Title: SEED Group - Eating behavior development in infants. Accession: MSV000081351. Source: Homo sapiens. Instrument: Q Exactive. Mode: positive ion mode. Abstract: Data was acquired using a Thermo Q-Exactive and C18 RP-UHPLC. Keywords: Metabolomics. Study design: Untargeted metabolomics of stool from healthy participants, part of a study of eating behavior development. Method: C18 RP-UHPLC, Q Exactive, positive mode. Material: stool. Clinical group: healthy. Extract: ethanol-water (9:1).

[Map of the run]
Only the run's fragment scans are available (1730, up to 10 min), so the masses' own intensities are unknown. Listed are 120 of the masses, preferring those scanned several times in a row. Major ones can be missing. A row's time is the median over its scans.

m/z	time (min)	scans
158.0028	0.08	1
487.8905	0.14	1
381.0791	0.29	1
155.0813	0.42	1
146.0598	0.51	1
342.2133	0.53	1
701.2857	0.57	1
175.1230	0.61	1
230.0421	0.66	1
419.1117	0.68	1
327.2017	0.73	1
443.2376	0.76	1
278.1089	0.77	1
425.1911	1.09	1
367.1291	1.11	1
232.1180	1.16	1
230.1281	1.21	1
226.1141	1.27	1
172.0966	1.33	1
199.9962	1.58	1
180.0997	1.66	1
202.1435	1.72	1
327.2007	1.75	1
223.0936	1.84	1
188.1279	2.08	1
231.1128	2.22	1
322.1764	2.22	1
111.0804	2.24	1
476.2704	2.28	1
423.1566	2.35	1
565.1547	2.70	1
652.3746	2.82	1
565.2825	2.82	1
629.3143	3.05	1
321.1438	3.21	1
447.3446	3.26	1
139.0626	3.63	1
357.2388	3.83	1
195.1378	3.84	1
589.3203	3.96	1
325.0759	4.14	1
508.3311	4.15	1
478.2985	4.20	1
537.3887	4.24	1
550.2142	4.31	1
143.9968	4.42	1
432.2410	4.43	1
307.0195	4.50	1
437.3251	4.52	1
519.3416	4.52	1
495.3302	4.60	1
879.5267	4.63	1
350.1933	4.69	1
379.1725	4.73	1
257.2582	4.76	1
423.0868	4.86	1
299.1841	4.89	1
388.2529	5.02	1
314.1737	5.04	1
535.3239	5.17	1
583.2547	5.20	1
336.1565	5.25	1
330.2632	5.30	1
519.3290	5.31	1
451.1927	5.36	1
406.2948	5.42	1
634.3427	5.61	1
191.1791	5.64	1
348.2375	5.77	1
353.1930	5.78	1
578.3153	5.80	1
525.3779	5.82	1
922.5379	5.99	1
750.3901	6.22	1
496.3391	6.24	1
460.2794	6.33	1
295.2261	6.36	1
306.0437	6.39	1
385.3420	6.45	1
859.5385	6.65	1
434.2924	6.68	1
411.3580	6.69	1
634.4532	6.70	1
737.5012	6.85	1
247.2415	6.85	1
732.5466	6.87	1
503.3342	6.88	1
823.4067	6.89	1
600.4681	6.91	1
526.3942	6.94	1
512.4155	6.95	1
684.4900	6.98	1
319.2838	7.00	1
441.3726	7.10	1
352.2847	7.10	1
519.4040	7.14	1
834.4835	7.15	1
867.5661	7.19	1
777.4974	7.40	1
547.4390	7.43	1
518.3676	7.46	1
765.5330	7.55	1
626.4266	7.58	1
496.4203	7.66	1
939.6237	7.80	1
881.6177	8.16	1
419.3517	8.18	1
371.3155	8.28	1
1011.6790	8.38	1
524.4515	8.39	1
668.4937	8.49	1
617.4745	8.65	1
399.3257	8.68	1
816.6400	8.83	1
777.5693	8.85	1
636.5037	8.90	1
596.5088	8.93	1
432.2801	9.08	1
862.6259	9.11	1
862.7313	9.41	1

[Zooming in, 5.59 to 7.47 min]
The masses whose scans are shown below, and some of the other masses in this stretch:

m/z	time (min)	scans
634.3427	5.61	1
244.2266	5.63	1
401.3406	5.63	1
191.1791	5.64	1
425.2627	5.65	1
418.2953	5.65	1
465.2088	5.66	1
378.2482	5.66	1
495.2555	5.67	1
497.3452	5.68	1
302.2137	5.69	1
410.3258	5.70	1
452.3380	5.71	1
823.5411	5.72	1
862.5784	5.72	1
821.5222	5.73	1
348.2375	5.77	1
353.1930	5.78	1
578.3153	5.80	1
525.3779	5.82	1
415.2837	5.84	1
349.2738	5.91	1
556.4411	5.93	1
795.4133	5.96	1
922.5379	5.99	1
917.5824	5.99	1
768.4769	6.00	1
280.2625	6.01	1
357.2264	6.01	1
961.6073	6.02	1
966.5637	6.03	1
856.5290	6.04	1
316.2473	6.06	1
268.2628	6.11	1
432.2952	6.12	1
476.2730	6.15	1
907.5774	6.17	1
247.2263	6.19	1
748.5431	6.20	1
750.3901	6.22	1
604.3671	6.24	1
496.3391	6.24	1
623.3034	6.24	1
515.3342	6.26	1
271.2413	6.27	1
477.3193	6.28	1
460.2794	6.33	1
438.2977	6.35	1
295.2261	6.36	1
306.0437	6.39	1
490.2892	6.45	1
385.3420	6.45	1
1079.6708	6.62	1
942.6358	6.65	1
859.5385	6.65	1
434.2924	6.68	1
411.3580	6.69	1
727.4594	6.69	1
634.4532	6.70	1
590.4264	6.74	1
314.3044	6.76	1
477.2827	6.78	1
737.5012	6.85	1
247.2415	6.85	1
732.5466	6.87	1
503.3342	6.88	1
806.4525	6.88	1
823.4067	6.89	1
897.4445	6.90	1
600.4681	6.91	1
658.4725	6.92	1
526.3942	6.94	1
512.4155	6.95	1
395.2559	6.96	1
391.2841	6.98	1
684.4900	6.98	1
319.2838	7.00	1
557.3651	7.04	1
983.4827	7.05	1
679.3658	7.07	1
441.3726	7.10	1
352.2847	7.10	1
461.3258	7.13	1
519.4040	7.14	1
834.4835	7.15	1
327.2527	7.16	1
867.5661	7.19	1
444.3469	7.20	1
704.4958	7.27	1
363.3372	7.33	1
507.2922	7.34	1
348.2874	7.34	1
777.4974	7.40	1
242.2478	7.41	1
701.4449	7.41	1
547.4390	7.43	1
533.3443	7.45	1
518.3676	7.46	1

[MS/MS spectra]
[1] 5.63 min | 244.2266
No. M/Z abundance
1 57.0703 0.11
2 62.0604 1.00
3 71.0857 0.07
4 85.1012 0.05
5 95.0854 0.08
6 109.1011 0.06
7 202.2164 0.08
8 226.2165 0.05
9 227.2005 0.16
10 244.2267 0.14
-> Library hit: N-lauroylethanolamine; C14H29NO2; [M+H]+; CCCCCCCCCCCC(=O)NCCO. Chain, branch and double-bond positions are not determined.
Peak formulas, by exact mass: 244.2267: C14H30NO2+ (precursor); 227.2005: C14H27O2+ (loss of NH3); 226.2165: C14H28NO+ (loss of H2O); 109.1011: C8H13+; 95.0854: C7H11+; 85.1012: C6H13+; 71.0857: C5H11+; 62.0604: C2H8NO+; 57.0703: C4H9+

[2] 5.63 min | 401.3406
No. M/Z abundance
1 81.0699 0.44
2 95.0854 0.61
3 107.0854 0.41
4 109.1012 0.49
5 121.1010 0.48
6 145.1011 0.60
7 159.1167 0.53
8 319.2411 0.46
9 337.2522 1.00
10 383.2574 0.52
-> Ion formula C27H45O2+; adduct and structure open. (p = 0.98). Class: Steroids and steroid derivatives.
Peak formulas, by exact mass: 159.1167: C12H15+; 145.1011: C11H13+; 109.1012: C8H13+; 107.0854: C8H11+; 95.0854: C7H11+; 81.0699: C6H9+
Chance of each structure: 27alpha-Hydroxy-8-dehydrocholesterol, CC(CO)CCCC(C)C1CCC2C3=C(CCC21C)C1(C)CCC(O)CC1=CC3 as [M+H]+ 0.07; Calcidiol, C=C1CCC(O)CC1=CC=C1CCCC2(C)C1CCC2C(C)CCCC(C)(C)O as [M+H]+ 0.05; cholest-5-ene-3beta,7alpha,26-triol, CC(CO)CCCC(C)C1CCC2C3C(O)C=C4CC(O)CCC4(C)C3CCC12C as [M+H-H2O]+ 0.05; cholesta-5,7-dien-3beta,25-diol, CC(CCCC(C)(C)O)C1CCC2C3=CC=C4CC(O)CCC4(C)C3CCC21C as [M+H]+ 0.04; alfacalcidol, C=C1C(=CC=C2CCCC3(C)C2CCC3C(C)CCCC(C)C)CC(O)CC1O as [M+H]+ 0.04; something else 0.75

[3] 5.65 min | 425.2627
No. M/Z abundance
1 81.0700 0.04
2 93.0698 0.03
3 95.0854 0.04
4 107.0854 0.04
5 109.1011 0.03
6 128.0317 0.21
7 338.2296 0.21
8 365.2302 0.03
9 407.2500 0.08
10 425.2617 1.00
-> Likely formula C20H38N2O6 ([M+Na]+, ion C20H38N2NaO6+). This ion alone may not settle the call. (p = 0.74).
Peak formulas, by exact mass: 425.2617: C20H38N2NaO6+ (precursor); 407.2500: C20H36N2NaO5+ (loss of H2O); 365.2302: C19H34NaO5+ (loss of CH4N2O); 338.2296: C17H33NNaO4+ (loss of C3H5NO2); 128.0317: C3H7NNaO3+; 109.1011: C8H13+; 107.0854: C8H11+; 95.0854: C7H11+; 93.0698: C7H9+; 81.0700: C6H9+

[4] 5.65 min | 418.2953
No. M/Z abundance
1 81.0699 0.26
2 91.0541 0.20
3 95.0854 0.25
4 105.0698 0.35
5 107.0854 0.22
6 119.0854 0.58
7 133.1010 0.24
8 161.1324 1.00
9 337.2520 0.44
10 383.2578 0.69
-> Ion formula C25H40NO4+; adduct and structure open. (p = 0.98).
Peak formulas, by exact mass: 383.2578: C25H35O3+ (loss of H2O + NH3); 337.2520: C24H33O+; 161.1324: C12H17+; 119.0854: C9H11+; 107.0854: C8H11+; 105.0698: C8H9+; 95.0854: C7H11+; 91.0541: C7H7+; 81.0699: C6H9+

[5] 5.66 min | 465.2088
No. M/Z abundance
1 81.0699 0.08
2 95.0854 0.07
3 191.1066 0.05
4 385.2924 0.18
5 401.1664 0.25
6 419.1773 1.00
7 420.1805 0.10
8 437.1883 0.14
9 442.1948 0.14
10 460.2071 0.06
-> By mass alone: 95.0854 C7H11+, 81.0699 C6H9+.

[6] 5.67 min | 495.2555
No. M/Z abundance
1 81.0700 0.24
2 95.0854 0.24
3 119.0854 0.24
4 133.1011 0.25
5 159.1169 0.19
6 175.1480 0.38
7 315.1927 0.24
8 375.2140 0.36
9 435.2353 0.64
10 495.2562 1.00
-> Likely formula C24H40O9 ([M+Na]+, ion C24H40NaO9+). (p = 0.77).
Peak formulas, by exact mass: 495.2562: C24H40NaO9+ (precursor); 435.2353: C22H36NaO7+ (loss of C2H4O2); 375.2140: C20H32NaO5+; 315.1927: C18H28NaO3+; 175.1480: C13H19+; 159.1169: C12H15+; 119.0854: C9H11+; 95.0854: C7H11+; 81.0700: C6H9+

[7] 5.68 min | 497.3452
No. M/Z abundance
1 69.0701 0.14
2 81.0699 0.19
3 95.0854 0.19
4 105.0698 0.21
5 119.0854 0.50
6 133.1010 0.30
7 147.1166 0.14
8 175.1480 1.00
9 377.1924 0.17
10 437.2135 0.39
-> By mass alone: 147.1166 C11H15+, 119.0854 C9H11+, 105.0698 C8H9+, 95.0854 C7H11+, 81.0699 C6H9+, 69.0701 C5H9+.

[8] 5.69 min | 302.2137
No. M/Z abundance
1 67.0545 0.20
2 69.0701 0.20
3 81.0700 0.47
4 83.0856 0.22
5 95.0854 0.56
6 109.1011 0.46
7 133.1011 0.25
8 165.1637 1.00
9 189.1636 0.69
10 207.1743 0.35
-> Tentative composition C16H32NO2S+. (p = 0.81).
Peak formulas, by exact mass: 207.1743: C14H23O+; 189.1636: C14H21+; 165.1637: C12H21+; 109.1011: C8H13+; 95.0854: C7H11+; 83.0856: C6H11+; 81.0700: C6H9+; 69.0701: C5H9+; 67.0545: C5H7+

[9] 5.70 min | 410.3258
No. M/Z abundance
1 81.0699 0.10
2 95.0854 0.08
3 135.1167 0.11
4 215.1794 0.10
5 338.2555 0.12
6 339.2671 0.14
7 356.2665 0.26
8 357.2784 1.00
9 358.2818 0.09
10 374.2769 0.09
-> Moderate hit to Deoxycholic acid, CC(CCC(=O)O)C1CCC2C3CCC4CC(O)CCC4(C)C3CC(O)C12C; C24H40O4 as [M+NH4]+. The formula is firmer than the structure. The spectrum does not separate it from ChenoDeoxyCholic acid (CC(CCC(=O)O)C1CCC2C3C(O)CC4CC(O)CCC4(C)C3CCC12C). Class: Lipids and lipid-like molecules > Steroids and steroid derivatives.
Peak formulas, by exact mass: 357.2784: C24H37O2+ (loss of 2 H2O + NH3); 339.2671: C24H35O+; 215.1794: C16H23+; 135.1167: C10H15+; 95.0854: C7H11+; 81.0699: C6H9+

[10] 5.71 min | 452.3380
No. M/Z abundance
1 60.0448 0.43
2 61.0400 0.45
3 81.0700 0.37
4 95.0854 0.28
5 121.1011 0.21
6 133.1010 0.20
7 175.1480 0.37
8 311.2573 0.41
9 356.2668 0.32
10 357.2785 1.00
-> Ion formula C26H46NO5+; adduct and structure open. (p = 0.95). Class: Steroids and steroid derivatives.
Peak formulas, by exact mass: 357.2785: C24H37O2+; 311.2573: C19H35O3+; 175.1480: C13H19+; 95.0854: C7H11+; 81.0700: C6H9+

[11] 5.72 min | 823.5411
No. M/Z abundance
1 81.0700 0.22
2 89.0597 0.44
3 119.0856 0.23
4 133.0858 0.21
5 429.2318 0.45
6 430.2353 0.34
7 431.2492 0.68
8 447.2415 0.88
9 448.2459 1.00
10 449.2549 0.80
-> By mass alone: 119.0856 C9H11+, 89.0597 C4H9O2+, 81.0700 C6H9+. Commonly read as 89.0597 (polyethylene glycol unit), though other structures fit.

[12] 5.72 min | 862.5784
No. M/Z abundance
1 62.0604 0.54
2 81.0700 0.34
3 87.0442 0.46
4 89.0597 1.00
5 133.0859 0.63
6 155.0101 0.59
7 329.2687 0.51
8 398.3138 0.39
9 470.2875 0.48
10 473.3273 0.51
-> By mass alone: 89.0597 C4H9O2+, 87.0442 C4H7O2+, 81.0700 C6H9+, 62.0604 C2H8NO+. Commonly read as 89.0597 (polyethylene glycol unit), though other structures fit.

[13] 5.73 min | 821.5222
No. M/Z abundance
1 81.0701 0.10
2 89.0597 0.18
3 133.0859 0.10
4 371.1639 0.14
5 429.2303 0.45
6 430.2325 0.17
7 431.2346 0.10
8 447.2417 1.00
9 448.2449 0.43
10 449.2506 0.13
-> By mass alone: 89.0597 C4H9O2+, 81.0701 C6H9+. Commonly read as 89.0597 (polyethylene glycol unit), though other structures fit.

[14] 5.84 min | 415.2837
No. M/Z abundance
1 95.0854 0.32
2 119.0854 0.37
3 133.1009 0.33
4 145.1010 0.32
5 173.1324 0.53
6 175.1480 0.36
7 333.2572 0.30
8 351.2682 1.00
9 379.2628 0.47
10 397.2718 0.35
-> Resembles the [M+H-H2O]+ spectrum of Gitoxigenin (CC12CCC(O)CC1CCC1C2CCC2(C)C(C3=CC(=O)OC3)C(O)CC12O, m/z 373.2373); the precursor differs by +C3H6. That gives C26H39O4+. The scaffold is a hypothesis.
Peak formulas, by exact mass: 397.2718: C26H37O3+ (loss of H2O); 379.2628: C26H35O2+ (loss of 2 H2O); 351.2682: C25H35O+ (loss of CH2O2 + H2O); 333.2572: C25H33+; 175.1480: C13H19+; 173.1324: C13H17+; 145.1010: C11H13+; 119.0854: C9H11+; 95.0854: C7H11+

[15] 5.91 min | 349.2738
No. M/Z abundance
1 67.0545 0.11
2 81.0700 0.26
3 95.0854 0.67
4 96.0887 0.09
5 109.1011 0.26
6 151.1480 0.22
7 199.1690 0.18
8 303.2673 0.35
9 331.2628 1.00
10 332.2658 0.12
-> Ion formula C22H37O3+; adduct and structure open. (p = 1.00).
Peak formulas, by exact mass: 331.2628: C22H35O2+ (loss of H2O); 303.2673: C21H35O+ (loss of CH2O2); 199.1690: C12H23O2+; 151.1480: C11H19+; 109.1011: C8H13+; 95.0854: C7H11+; 81.0700: C6H9+; 67.0545: C5H7+

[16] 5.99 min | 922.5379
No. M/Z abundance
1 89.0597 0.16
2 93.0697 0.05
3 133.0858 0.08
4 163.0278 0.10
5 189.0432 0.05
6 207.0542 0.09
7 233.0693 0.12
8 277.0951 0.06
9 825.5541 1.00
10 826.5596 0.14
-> By mass alone: 89.0597 C4H9O2+. Commonly read as 89.0597 (polyethylene glycol unit), though other structures fit.

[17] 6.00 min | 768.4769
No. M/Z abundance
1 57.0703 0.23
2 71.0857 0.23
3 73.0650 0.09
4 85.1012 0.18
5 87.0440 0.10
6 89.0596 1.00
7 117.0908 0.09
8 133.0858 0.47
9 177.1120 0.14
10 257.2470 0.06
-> Tentative composition C34H74NO15S+. (p = 0.58).
Peak formulas, by exact mass: 257.2470: C16H33O2+; 177.1120: C8H17O4+; 117.0908: C6H13O2+; 89.0596: C4H9O2+; 87.0440: C4H7O2+; 85.1012: C6H13+; 73.0650: C4H9O+; 71.0857: C5H11+; 57.0703: C4H9+
Chance of each structure for C34H70O15S [M+NH4]+: CCCCCCCCCCCCOCCOCCOCCOCCOCCOCCOCCOCCOCCOCCOCCOS(=O)(=O)O 0.49; something else 0.51

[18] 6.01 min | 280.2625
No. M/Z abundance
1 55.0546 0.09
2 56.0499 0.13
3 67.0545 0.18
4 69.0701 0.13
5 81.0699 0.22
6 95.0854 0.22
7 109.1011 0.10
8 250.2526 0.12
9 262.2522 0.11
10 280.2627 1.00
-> Ion formula C18H34NO+; adduct and structure open. (p = 0.99).
Peak formulas, by exact mass: 280.2627: C18H34NO+ (precursor); 262.2522: C18H32N+ (loss of H2O); 250.2526: C17H32N+ (loss of CH2O); 109.1011: C8H13+; 95.0854: C7H11+; 81.0699: C6H9+; 69.0701: C5H9+; 67.0545: C5H7+; 56.0499: C3H6N+; 55.0546: C4H7+

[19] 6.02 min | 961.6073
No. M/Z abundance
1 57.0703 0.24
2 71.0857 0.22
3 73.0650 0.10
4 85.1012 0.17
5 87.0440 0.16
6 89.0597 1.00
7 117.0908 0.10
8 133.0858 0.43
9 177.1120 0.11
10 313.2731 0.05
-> By mass alone: 117.0908 C6H13O2+, 89.0597 C4H9O2+, 87.0440 C4H7O2+, 85.1012 C6H13+, 73.0650 C4H9O+, 71.0857 C5H11+, 57.0703 C4H9+. Commonly read as 89.0597 (polyethylene glycol unit), though other structures fit.

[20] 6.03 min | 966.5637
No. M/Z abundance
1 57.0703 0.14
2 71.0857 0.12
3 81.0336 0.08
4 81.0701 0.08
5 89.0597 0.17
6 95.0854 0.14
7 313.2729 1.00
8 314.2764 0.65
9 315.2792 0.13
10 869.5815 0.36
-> By mass alone: 95.0854 C7H11+, 89.0597 C4H9O2+, 81.0701 C6H9+, 81.0336 C5H5O+, 71.0857 C5H11+, 57.0703 C4H9+. Commonly read as 89.0597 (polyethylene glycol unit), though other structures fit.

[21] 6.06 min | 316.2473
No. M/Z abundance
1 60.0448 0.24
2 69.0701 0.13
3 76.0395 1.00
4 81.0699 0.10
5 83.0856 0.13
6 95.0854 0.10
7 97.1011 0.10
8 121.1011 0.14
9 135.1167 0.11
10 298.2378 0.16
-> Level 3: related to the [M+H]+ ion of 3-hydroxyhexadecanoyl glycine, CCCCCCCCCCCCCC(O)CC(=O)NCC(=O)O, with -CH2 (-14.0157 Da). Likely C17H33NO4, observed as [M+H]+. Probably one CH2 fewer (demethylated form or lower homolog); the site is not known.
Peak formulas, by exact mass: 298.2378: C17H32NO3+ (loss of H2O); 135.1167: C10H15+; 97.1011: C7H13+; 95.0854: C7H11+; 83.0856: C6H11+; 81.0699: C6H9+; 76.0395: C2H6NO2+; 69.0701: C5H9+

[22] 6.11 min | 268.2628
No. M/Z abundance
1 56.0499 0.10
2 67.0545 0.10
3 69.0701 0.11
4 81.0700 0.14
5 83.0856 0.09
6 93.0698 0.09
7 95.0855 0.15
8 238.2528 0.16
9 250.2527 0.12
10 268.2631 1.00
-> Ion formula C17H34NO+; adduct and structure open. (p = 1.00).
Peak formulas, by exact mass: 268.2631: C17H34NO+ (precursor); 250.2527: C17H32N+ (loss of H2O); 238.2528: C16H32N+ (loss of CH2O); 95.0855: C7H11+; 93.0698: C7H9+; 83.0856: C6H11+; 81.0700: C6H9+; 69.0701: C5H9+; 67.0545: C5H7+; 56.0499: C3H6N+

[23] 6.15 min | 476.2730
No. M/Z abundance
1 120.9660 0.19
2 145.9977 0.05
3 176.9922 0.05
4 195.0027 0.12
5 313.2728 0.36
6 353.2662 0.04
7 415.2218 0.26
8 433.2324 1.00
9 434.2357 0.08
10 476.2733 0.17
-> [M+Na]+ of LPE 16:0, C21H44NO7P; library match, given at the level the spectrum supports. Belongs to lysophosphatidylethanolamine.
Peak formulas, by exact mass: 476.2733: C21H44NNaO7P+ (precursor); 433.2324: C19H39NaO7P+ (loss of C2H5N); 415.2218: C19H37NaO6P+ (loss of C2H7NO); 353.2662: C19H38NaO4+; 313.2728: C19H37O3+; 195.0027: C3H9NaO6P+; 176.9922: C3H7NaO5P+; 145.9977: C2H6NNaO3P+

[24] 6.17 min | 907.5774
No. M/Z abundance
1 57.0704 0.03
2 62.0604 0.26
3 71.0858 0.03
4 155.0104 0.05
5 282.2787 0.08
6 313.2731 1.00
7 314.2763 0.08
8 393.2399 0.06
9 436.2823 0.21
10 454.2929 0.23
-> Comes out with scan 23, and the two masses fit one molecule, C21H44NO7P, as [M+Na]+ there and [2M+H]+ here. That would make the ion C42H89N2O14P2+.
Peak formulas, by exact mass: 436.2823: C21H43NO6P+; 313.2731: C19H37O3+; 282.2787: C18H36NO+; 155.0104: C3H8O5P+; 62.0604: C2H8NO+

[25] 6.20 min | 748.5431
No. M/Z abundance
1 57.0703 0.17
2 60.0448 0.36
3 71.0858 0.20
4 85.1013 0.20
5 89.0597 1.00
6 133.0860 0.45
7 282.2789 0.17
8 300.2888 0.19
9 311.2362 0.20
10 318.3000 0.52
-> Tentative composition C36H78NO14+. A better scan would help confirm this. (p = 0.74).
Peak formulas, by exact mass: 318.3000: C18H40NO3+; 311.2362: C22H31O+; 300.2888: C18H38NO2+; 282.2789: C18H36NO+; 89.0597: C4H9O2+; 85.1013: C6H13+; 71.0858: C5H11+; 57.0703: C4H9+

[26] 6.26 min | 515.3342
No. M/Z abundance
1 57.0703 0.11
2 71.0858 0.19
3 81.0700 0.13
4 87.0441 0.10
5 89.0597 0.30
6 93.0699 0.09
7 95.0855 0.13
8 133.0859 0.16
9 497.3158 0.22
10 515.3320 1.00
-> Likely formula C29H48O6 ([M+Na]+, ion C29H48NaO6+). (p = 0.92).
Peak formulas, by exact mass: 515.3320: C29H48NaO6+ (precursor); 95.0855: C7H11+; 93.0699: C7H9+; 87.0441: C4H7O2+; 81.0700: C6H9+; 71.0858: C5H11+; 57.0703: C4H9+

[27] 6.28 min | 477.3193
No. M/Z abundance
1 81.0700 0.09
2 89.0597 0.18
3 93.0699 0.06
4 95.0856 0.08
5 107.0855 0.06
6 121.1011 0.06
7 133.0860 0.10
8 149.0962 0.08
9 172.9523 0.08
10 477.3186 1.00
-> Tentative composition C28H45O6+. (p = 0.53).
Peak formulas, by exact mass: 477.3186: C28H45O6+ (precursor); 149.0962: C10H13O+; 107.0855: C8H11+; 95.0856: C7H11+; 93.0699: C7H9+; 81.0700: C6H9+

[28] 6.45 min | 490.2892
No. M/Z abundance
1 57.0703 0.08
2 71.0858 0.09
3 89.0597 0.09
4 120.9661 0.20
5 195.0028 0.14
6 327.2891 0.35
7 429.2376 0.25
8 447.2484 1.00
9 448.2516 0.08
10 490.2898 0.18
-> A weak lead: LPE 17:0, C22H46NO7P, [M+Na]+. (p = 0.93).
Peak formulas, by exact mass: 490.2898: C22H46NNaO7P+ (precursor); 447.2484: C20H41NaO7P+ (loss of C2H5N); 429.2376: C20H39NaO6P+ (loss of C2H7NO); 327.2891: C20H39O3+; 195.0028: C3H9NaO6P+; 89.0597: C4H9O2+; 71.0858: C5H11+; 57.0703: C4H9+

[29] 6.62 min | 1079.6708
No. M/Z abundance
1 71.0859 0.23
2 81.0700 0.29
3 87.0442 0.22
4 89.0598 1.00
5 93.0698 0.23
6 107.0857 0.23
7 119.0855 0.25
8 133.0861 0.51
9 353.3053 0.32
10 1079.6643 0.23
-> By mass alone: 119.0855 C9H11+, 107.0857 C8H11+, 93.0698 C7H9+, 89.0598 C4H9O2+, 87.0442 C4H7O2+, 81.0700 C6H9+, 71.0859 C5H11+. Commonly read as 89.0598 (polyethylene glycol unit), though other structures fit.

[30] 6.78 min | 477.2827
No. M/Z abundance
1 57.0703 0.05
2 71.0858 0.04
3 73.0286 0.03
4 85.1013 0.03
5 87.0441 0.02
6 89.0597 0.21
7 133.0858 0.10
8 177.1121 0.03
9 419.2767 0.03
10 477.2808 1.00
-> Tentative composition C25H42NaO7+. (p = 0.77).
Peak formulas, by exact mass: 477.2808: C25H42NaO7+ (precursor); 419.2767: C23H40NaO5+ (loss of C2H2O2); 87.0441: C4H7O2+; 85.1013: C6H13+; 73.0286: C3H5O2+; 71.0858: C5H11+; 57.0703: C4H9+

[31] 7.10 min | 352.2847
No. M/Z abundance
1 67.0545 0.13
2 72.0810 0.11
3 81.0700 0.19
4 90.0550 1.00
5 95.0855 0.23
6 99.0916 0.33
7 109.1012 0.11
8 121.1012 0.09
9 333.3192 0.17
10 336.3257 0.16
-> A weak lead: FA 18:2 amide of alanine, C21H37NO3, [M+H]+. (p = 0.61).
Peak formulas, by exact mass: 109.1012: C8H13+; 95.0855: C7H11+; 90.0550: C3H8NO2+; 81.0700: C6H9+; 72.0810: C4H10N+; 67.0545: C5H7+

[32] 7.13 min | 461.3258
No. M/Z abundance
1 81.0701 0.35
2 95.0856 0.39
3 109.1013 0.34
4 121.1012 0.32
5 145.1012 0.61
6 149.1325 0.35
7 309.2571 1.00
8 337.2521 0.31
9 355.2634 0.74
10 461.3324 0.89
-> By mass alone: 149.1325 C11H17+, 145.1012 C11H13+, 109.1013 C8H13+, 95.0856 C7H11+, 81.0701 C6H9+.

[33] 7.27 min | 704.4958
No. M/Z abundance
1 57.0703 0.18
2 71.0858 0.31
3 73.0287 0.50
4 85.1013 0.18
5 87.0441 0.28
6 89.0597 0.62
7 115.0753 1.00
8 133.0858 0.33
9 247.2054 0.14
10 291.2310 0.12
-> Likely formula C37H66O11 ([M+NH4]+, ion C37H70NO11+). (p = 0.76).
Peak formulas, by exact mass: 291.2310: C19H31O2+; 247.2054: C17H27O+; 115.0753: C6H11O2+; 87.0441: C4H7O2+; 85.1013: C6H13+; 73.0287: C3H5O2+; 71.0858: C5H11+; 57.0703: C4H9+
Chance of each structure for C37H66O11 [M+NH4]+: C=COCCOCCOCCOCCOCCOCCOCCOCCOCCOCCOc1ccc(CCCCCCCCC)cc1 0.12; CCCCCCCCCc1ccc(OCCOCCOCCOCCOCCOCCOCCOCCOCCOC(=O)CCC)cc1 0.04; something else 0.84

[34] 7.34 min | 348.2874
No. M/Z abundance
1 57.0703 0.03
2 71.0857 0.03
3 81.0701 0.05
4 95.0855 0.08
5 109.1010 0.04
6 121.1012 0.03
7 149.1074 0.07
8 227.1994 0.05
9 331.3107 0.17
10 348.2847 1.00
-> By mass alone: 109.1010 C8H13+, 95.0855 C7H11+, 81.0701 C6H9+, 71.0857 C5H11+, 57.0703 C4H9+.

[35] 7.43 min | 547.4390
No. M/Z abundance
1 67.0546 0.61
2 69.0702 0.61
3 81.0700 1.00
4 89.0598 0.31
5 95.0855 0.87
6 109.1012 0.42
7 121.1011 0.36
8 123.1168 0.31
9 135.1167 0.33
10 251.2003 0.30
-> By mass alone: 135.1167 C10H15+, 123.1168 C9H15+, 109.1012 C8H13+, 95.0855 C7H11+, 89.0598 C4H9O2+, 81.0700 C6H9+, 69.0702 C5H9+, 67.0546 C5H7+. Commonly read as 89.0598 (polyethylene glycol unit), though other structures fit.

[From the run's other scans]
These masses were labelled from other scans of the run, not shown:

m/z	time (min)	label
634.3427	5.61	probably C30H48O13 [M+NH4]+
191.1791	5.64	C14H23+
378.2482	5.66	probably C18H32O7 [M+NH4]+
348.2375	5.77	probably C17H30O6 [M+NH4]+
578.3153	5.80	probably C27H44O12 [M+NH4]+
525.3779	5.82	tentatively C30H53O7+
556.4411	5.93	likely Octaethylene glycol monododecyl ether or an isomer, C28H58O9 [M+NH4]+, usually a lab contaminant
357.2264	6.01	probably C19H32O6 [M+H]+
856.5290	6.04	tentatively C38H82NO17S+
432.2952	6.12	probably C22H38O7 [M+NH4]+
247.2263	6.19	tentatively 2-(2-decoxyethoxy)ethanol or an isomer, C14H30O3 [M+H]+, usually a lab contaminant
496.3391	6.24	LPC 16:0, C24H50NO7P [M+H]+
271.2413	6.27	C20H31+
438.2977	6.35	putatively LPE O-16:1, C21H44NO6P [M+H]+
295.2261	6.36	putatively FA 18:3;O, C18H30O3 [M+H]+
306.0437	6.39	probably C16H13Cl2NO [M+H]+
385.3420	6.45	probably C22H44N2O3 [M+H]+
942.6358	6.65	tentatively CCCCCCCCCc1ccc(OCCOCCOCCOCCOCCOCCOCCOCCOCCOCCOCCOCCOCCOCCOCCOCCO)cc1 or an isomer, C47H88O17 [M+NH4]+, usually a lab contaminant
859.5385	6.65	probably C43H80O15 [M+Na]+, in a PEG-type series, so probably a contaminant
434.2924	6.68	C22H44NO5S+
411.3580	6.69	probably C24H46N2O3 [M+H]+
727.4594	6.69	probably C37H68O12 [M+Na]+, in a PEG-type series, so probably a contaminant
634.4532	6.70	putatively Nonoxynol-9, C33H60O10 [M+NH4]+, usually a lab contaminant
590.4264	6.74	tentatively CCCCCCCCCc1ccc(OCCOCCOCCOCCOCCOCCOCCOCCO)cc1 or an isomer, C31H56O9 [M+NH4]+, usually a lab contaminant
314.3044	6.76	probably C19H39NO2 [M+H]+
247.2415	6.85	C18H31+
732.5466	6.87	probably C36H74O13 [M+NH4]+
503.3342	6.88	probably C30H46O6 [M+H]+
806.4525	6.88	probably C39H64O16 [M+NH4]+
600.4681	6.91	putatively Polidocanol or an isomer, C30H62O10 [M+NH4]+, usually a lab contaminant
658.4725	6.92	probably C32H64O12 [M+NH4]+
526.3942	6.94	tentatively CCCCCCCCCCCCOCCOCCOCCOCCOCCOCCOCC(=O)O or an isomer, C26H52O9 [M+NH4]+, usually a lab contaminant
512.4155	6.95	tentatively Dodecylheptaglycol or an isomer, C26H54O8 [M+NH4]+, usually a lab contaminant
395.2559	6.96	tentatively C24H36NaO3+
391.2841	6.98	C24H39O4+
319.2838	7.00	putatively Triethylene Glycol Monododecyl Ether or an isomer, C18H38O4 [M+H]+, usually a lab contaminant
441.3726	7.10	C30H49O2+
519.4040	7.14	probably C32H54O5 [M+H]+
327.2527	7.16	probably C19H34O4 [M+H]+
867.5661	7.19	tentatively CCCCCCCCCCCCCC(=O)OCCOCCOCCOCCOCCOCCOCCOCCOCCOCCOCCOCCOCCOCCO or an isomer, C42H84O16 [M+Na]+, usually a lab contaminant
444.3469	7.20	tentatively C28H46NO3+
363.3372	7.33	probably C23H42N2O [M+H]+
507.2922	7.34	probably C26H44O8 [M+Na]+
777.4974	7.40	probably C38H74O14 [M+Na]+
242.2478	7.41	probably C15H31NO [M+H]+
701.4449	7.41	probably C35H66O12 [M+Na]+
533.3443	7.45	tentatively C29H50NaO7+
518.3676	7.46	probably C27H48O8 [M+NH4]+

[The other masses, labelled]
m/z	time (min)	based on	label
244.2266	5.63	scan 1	putatively N-lauroylethanolamine or an isomer, C14H29NO2 [M+H]+
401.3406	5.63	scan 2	C27H45O2+
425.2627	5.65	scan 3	probably C20H38N2O6 [M+Na]+
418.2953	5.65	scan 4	C25H40NO4+
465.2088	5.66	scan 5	unknown
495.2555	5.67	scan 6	probably C24H40O9 [M+Na]+
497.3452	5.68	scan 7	unknown
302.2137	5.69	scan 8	tentatively C16H32NO2S+
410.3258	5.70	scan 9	tentatively Deoxycholic acid or an isomer, C24H40O4 [M+NH4]+
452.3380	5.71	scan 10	C26H46NO5+
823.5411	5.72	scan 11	unknown
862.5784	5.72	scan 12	unknown
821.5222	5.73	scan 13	unknown
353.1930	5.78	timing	probably [M+Na]+ of the molecule that gives 348.2375 (C17H30O6)
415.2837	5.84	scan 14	C26H39O4+
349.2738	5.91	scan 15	C22H37O3+
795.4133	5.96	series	likely an ethoxylated polymer, in a series with steps of C2H4O
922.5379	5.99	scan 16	unknown
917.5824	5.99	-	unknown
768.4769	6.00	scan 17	tentatively C34H74NO15S+, in a PEG-type series, so probably a contaminant
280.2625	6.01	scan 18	C18H34NO+
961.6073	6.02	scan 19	unknown
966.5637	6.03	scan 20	unknown
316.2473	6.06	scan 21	probably C17H33NO4 [M+H]+
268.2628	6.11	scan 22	C17H34NO+
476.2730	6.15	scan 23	putatively LPE 16:0, C21H44NO7P [M+Na]+
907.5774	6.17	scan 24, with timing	probably [2M+H]+ of the molecule that gives 476.2730 (putatively LPE 16:0)
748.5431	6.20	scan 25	tentatively C36H78NO14+, in a PEG-type series, so probably a contaminant
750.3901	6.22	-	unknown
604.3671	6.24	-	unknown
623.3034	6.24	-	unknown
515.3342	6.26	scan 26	probably C29H48O6 [M+Na]+
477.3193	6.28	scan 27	tentatively C28H45O6+
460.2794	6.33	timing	probably [M+Na]+ of the molecule that gives 438.2977 (putatively LPE O-16:1)
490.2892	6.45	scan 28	tentatively LPE 17:0, C22H46NO7P [M+Na]+
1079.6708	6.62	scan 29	unknown
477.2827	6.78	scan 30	tentatively C25H42NaO7+
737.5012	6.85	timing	probably [M+Na]+ of the molecule that gives 732.5466 (C36H74O13)
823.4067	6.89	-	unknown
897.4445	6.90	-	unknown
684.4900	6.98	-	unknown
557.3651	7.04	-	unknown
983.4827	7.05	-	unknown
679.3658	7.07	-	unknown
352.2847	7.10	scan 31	tentatively FA 18:2 amide of alanine, C21H37NO3 [M+H]+
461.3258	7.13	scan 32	unknown
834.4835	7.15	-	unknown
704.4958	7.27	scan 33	probably C37H66O11 [M+NH4]+
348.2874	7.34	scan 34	unknown
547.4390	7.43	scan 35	unknown

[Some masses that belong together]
- At 5.77 min, 2 masses probably come from one molecule, C17H30O6: 348.2375 [M+NH4]+ and 353.1930 [M+Na]+.
- At 6.15 min, 2 masses probably come from one molecule, putatively LPE 16:0 (C21H44NO7P): 476.2730 [M+Na]+ and 907.5774 [2M+H]+.
- At 6.35 min, 2 masses probably come from one molecule, putatively LPE O-16:1 (C21H44NO6P): 438.2977 [M+H]+ and 460.2794 [M+Na]+.
- At 6.87 min, 2 masses probably come from one molecule, C36H74O13: 732.5466 [M+NH4]+ and 737.5012 [M+Na]+.